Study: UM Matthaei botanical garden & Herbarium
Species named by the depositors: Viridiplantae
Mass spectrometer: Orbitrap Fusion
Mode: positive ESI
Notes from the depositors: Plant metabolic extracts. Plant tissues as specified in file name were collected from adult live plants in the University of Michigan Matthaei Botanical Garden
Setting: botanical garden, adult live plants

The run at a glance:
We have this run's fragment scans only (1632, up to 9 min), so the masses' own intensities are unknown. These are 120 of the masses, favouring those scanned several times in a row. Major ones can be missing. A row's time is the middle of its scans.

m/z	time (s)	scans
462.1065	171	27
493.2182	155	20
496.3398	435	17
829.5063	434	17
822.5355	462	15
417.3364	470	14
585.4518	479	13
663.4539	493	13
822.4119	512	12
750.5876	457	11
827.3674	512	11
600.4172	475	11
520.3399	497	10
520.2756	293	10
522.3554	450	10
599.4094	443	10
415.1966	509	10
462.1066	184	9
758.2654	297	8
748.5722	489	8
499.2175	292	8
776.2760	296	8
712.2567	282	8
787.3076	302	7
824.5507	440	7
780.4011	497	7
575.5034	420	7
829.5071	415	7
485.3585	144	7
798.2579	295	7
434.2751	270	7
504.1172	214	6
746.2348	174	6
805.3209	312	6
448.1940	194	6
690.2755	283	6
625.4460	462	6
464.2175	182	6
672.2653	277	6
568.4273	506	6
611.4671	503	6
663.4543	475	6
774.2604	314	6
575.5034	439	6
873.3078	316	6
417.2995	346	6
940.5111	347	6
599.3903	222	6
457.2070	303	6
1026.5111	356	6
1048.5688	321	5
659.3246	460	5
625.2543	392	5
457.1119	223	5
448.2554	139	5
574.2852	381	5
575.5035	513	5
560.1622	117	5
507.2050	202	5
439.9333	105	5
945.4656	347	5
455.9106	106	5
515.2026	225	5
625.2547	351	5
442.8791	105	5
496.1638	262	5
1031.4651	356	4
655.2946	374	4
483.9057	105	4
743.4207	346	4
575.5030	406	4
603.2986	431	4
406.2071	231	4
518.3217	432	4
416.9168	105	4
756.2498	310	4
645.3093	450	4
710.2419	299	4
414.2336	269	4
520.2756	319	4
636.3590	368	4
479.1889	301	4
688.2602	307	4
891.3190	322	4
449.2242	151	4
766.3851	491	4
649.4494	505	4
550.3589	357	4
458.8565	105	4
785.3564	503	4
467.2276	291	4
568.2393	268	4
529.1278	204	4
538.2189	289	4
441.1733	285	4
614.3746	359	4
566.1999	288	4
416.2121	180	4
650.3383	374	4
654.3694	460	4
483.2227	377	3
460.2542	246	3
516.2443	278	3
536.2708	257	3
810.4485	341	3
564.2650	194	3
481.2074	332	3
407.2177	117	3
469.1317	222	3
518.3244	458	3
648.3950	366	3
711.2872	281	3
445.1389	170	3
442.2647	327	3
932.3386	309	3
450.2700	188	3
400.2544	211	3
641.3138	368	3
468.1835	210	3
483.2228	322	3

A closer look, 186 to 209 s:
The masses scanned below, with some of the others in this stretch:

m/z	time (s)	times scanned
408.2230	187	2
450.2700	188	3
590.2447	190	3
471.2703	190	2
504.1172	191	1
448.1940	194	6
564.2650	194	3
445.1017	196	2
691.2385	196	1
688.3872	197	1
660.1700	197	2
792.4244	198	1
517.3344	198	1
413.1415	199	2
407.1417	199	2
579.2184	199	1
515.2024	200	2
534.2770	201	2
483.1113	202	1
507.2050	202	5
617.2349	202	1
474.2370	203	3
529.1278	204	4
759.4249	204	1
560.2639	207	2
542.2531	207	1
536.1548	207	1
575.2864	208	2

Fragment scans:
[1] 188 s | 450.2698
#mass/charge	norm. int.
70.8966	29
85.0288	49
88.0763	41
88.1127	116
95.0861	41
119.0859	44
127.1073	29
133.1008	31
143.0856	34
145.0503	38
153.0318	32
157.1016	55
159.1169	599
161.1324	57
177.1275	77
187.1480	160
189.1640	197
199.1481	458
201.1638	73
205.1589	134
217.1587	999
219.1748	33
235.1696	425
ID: Likely formula C21H36O9 ([M+NH4]+, ion C21H40NO9+). (p = 0.99).
Peak assignments: 235.1696 C15H23O2+ | 217.1587 C15H21O+ | 205.1589 C14H21O+ | 201.1638 C15H21+ | 199.1481 C15H19+ | 189.1640 C14H21+ | 187.1480 C14H19+ | 177.1275 C12H17O+ | 161.1324 C12H17+ | 159.1169 C12H15+ | 157.1016 C12H13+ | 119.0859 C9H11+ | 95.0861 C7H11+ | 85.0288 C4H5O2+

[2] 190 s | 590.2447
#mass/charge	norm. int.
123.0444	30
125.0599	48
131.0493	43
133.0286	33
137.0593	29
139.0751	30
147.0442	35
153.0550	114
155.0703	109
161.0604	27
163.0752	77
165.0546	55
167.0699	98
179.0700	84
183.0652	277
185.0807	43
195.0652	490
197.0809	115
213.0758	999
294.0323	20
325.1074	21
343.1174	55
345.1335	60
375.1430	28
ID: Likely formula C26H36O14 ([M+NH4]+, ion C26H40NO14+). (p = 0.99).
Peak assignments: 213.0758 C10H13O5+ | 197.0809 C10H13O4+ | 195.0652 C10H11O4+ | 185.0807 C9H13O4+ | 183.0652 C9H11O4+ | 179.0700 C10H11O3+ | 167.0699 C9H11O3+ | 165.0546 C9H9O3+ | 163.0752 C10H11O2+ | 155.0703 C8H11O3+ | 153.0550 C8H9O3+ | 131.0493 C9H7O+ | 125.0599 C7H9O2+

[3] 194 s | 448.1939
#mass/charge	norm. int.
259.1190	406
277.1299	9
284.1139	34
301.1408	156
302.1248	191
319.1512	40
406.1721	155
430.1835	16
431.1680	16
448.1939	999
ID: Likely formula C19H25N7O6 ([M+H]+, ion C19H26N7O6+). (p = 0.96).
Candidates for C19H25N7O6 [M+H]+, with the chance of each: NC1=NC2NCC(CNc3ccc(C(=O)NC(CCC(=O)O)C(=O)O)cc3)NC2C(=O)N1 (0.57) | not listed (0.43)
Peak assignments: 448.1939 precursor | 431.1680 C19H23N6O6+ | 406.1721 C18H24N5O6+ | 319.1512 C14H19N6O3+ | 302.1248 C14H16N5O3+

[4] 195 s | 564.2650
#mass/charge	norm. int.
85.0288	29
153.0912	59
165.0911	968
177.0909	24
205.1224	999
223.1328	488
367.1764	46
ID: Likely formula C25H38O13 ([M+NH4]+, ion C25H42NO13+). (p = 0.95).
Peak assignments: 367.1764 C19H27O7+ | 223.1328 C13H19O3+ | 205.1224 C13H17O2+ | 165.0911 C10H13O2+ | 153.0912 C9H13O2+

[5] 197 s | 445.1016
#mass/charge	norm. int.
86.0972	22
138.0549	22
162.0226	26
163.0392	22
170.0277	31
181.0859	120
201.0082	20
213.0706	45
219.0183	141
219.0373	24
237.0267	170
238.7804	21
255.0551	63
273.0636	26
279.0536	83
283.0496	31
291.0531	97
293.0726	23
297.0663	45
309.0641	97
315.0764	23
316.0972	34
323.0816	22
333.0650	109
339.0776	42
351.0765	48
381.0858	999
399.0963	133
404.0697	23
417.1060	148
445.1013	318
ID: Mass differences fit CH2O2 to 399.0963, CH2O2 + H2O to 381.0858.

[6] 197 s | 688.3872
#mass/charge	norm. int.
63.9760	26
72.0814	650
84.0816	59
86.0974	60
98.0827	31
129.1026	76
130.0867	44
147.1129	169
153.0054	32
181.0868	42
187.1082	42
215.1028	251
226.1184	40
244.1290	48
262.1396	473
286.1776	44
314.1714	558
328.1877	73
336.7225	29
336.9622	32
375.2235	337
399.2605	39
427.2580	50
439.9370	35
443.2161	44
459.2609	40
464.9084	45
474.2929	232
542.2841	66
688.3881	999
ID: Fragments with one fitting formula: 147.1129 C6H15N2O2+, 130.0867 C6H12NO2+, 129.1026 C6H13N2O+.

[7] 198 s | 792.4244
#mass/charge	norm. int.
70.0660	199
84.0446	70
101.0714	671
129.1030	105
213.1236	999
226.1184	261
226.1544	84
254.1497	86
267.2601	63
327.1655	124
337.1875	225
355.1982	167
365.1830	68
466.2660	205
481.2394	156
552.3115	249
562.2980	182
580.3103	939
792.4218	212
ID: Likely formula C36H57N9O11 ([M+H]+, ion C36H58N9O11+). (p = 0.93).
Peak assignments: 792.4218 precursor | 580.3103 C26H42N7O8+ | 552.3115 C20H42N9O9+ | 481.2394 C20H37N2O11+ | 355.1982 C16H27N4O5+ | 337.1875 C16H25N4O4+ | 327.1655 C13H27O9+ | 254.1497 C12H20N3O3+ | 226.1184 C10H16N3O3+ | 213.1236 C10H17N2O3+ | 129.1030 C6H13N2O+ | 101.0714 C4H9N2O+ | 84.0446 C4H6NO+ | 70.0660 C4H8N+

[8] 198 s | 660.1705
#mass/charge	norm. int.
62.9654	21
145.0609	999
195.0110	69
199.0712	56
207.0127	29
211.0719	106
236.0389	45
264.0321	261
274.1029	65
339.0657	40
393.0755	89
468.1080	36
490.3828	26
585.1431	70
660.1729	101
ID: Ion formula probably C26H34N3O15S+. (p = 0.68).
Candidates for C26H33N3O15S [M+H]+, with the chance of each: NC(CCC(=O)NC(CSc1c(C=CC(=O)OC2CC(O)(C(=O)O)CC(O)C2O)ccc(O)c1O)C(=O)NCC(=O)O)C(=O)O (in silico) (0.06) | NC(CCC(=O)NC(CSc1cc(C=CC(=O)OC2CC(O)(C(=O)O)CC(O)C2O)cc(O)c1O)C(=O)NCC(=O)O)C(=O)O (in silico) (0.04) | not listed (0.90)
Peak assignments: 660.1729 precursor | 393.0755 C17H17N2O7S+ | 236.0389 C11H10NO3S+ | 211.0719 C9H11N2O4+ | 199.0712 C8H11N2O4+ | 195.0110 C9H7O3S+ | 145.0609 C5H9N2O3+

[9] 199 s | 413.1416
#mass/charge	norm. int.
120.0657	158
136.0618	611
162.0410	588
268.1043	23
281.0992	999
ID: C15H20N6O8, [M+H]+: N6-Threonylcarbamoyladenosine or an isomer (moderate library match). c1nc(NC(=O)NC(C(=O)O)C(C)O)c2ncn(C3OC(CO)C(O)C3O)c2n1.
Peak assignments: 281.0992 C10H13N6O4+ | 268.1043 C10H14N5O4+ | 162.0410 C6H4N5O+ | 136.0618 C5H6N5+ | 120.0657 C4H10NO3+

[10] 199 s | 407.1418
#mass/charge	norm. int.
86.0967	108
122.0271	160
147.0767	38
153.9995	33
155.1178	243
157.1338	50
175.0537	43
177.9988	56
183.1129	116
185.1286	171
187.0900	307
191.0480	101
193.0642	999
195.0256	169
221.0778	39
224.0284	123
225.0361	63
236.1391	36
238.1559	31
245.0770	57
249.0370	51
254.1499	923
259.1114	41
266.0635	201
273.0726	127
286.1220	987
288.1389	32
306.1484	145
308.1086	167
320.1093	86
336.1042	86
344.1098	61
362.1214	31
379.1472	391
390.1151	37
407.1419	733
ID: Likely formula C15H26N4O5S2 ([M+H]+, ion C15H27N4O5S2+). (p = 0.79).
Peak assignments: 407.1419 precursor | 379.1472 C14H27N4O4S2+ | 344.1098 C14H22N3O3S2+ | 336.1042 C12H22N3O4S2+ | 320.1093 C12H22N3O3S2+ | 306.1484 C12H24N3O4S+ | 286.1220 C12H20N3O3S+ | 273.0726 C11H17N2O2S2+ | 266.0635 C8H16N3O3S2+ | 259.1114 C11H19N2O3S+ | 254.1499 C12H20N3O3+ | 249.0370 C8H13N2O3S2+ | 225.0361 C6H13N2O3S2+ | 195.0256 C5H11N2O2S2+ | 187.0900 C8H15N2OS+ | 185.1286 C9H17N2O2+ | 183.1129 C9H15N2O2+ | 177.9988 C5H8NO2S2+ | 157.1338 C8H17N2O+ | 155.1178 C8H15N2O+ | 122.0271 C3H8NO2S+ | 86.0967 C5H12N+

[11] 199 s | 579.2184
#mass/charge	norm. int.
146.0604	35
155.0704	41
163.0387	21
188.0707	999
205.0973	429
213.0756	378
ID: Ion formula probably C27H35N2O12+. (p = 0.57).
Peak assignments: 213.0756 C10H13O5+ | 205.0973 C11H13N2O2+ | 188.0707 C11H10NO2+ | 155.0704 C8H11O3+

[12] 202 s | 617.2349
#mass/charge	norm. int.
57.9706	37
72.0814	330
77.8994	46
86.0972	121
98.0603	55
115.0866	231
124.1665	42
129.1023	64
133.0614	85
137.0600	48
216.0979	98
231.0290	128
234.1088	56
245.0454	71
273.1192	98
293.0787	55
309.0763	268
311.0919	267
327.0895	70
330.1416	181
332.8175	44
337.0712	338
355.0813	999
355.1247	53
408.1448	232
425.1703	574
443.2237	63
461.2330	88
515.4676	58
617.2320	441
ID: Ion formula probably C30H37N2O12+. (p = 0.61).
Candidates for C30H36N2O12 [M+H]+, with the chance of each: COc1cc(C2Oc3c(O)cc(C=CC(=O)OC4CC(O)(C(=O)O)CC(O)C4O)cc3C2C(=O)NCCCCN)ccc1O (in silico) (0.19) | not listed (0.81)
Peak assignments: 617.2320 precursor | 461.2330 C29H33O5+ | 425.1703 C23H25N2O6+ | 408.1448 C23H22NO6+ | 355.1247 C13H23O11+ | 355.0813 C19H15O7+ | 337.0712 C19H13O6+ | 311.0919 C18H15O5+ | 309.0763 C18H13O5+ | 273.1192 C9H21O9+ | 245.0454 C13H9O5+ | 231.0290 C12H7O5+ | 137.0600 C8H9O2+ | 133.0614 C4H9N2O3+ | 129.1023 C6H13N2O+ | 115.0866 C5H11N2O+ | 98.0603 C5H8NO+ | 86.0972 C5H12N+ | 72.0814 C4H10N+

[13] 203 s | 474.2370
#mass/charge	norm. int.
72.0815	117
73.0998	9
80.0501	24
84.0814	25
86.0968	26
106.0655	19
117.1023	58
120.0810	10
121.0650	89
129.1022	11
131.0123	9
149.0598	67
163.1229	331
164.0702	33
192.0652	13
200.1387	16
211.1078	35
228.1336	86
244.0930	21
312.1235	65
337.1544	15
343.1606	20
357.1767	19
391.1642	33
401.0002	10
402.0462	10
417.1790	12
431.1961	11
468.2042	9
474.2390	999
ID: Ion formula probably C28H32N3O4+. A better scan would help confirm this. (p = 0.68).
Peak assignments: 474.2390 precursor | 337.1544 C20H21N2O3+ | 312.1235 C18H18NO4+ | 211.1078 C10H15N2O3+ | 164.0702 C9H10NO2+ | 163.1229 C10H15N2+ | 149.0598 C9H9O2+ | 121.0650 C8H9O+ | 117.1023 C5H13N2O+ | 106.0655 C7H8N+ | 86.0968 C5H12N+ | 84.0814 C5H10N+ | 80.0501 C5H6N+ | 72.0815 C4H10N+

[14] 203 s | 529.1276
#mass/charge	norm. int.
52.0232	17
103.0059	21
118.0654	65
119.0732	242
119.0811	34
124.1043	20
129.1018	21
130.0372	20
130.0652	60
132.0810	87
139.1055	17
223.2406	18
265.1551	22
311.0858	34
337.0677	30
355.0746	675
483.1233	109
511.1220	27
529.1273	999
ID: Tentative formulas, best first: C25H25N2O9S+ 0.49; C19H26N2NaO14+ 0.16. Mass differences fit CH2O2 to 483.1233. Fragments with one fitting formula: 132.0810 C9H10N+, 130.0652 C9H8N+, 118.0654 C8H8N+.

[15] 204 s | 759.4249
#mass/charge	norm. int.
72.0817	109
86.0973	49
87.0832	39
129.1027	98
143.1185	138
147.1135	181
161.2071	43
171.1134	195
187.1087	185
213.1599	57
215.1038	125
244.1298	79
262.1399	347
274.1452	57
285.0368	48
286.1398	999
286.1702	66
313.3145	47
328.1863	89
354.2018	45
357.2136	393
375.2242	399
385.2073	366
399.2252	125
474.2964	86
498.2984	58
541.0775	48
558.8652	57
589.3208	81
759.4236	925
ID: Fragments with one fitting formula: 171.1134 C8H15N2O2+, 147.1135 C6H15N2O2+, 143.1185 C7H15N2O+, 129.1027 C6H13N2O+.

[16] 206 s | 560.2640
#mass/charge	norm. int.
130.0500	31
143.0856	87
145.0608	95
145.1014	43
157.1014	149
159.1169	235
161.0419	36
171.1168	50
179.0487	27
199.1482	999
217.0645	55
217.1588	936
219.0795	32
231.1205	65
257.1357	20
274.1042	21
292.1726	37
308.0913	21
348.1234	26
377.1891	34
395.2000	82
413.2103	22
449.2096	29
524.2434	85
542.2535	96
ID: Ion formula probably C25H42N3O9S+. (p = 0.66).
Peak assignments: 542.2535 C25H40N3O8S+ | 524.2434 C25H38N3O7S+ | 395.2000 C20H31N2O4S+ | 231.1205 C15H19S+ | 217.1588 C15H21O+ | 199.1482 C15H19+ | 171.1168 C13H15+ | 159.1169 C12H15+ | 157.1014 C12H13+ | 145.1014 C11H13+ | 145.0608 C5H9N2O3+ | 143.0856 C11H11+

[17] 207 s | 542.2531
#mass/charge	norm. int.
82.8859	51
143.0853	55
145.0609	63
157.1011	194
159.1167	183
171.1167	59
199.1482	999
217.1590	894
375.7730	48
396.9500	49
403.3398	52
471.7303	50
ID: Tentative formulas, best first: C33H36NO6+ 0.49. Fragments with one fitting formula: 171.1167 C13H15+, 159.1167 C12H15+, 157.1011 C12H13+, 145.0609 C5H9N2O3+, 143.0853 C11H11+.

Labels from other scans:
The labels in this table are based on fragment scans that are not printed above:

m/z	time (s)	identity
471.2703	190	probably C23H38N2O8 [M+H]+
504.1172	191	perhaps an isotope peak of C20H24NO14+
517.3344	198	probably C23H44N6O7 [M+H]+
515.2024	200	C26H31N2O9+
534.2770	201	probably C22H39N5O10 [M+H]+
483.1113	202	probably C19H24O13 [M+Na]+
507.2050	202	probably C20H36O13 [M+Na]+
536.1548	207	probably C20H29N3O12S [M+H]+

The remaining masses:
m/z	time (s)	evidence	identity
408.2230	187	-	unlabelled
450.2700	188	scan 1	probably C21H36O9 [M+NH4]+
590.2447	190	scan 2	probably C26H36O14 [M+NH4]+
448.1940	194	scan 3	probably C19H25N7O6 [M+H]+
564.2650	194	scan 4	probably C25H38O13 [M+NH4]+
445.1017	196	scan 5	unlabelled
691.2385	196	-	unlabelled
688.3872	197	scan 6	unlabelled
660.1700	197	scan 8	tentatively C26H34N3O15S+
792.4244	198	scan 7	probably C36H57N9O11 [M+H]+
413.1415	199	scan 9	tentatively N6-Threonylcarbamoyladenosine or an isomer, C15H20N6O8 [M+H]+
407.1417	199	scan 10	probably C15H26N4O5S2 [M+H]+
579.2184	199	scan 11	tentatively C27H35N2O12+
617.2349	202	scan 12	tentatively C30H37N2O12+
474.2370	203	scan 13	tentatively C28H32N3O4+
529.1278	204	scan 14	unlabelled
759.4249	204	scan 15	unlabelled
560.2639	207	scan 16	tentatively C25H42N3O9S+
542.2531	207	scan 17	unlabelled
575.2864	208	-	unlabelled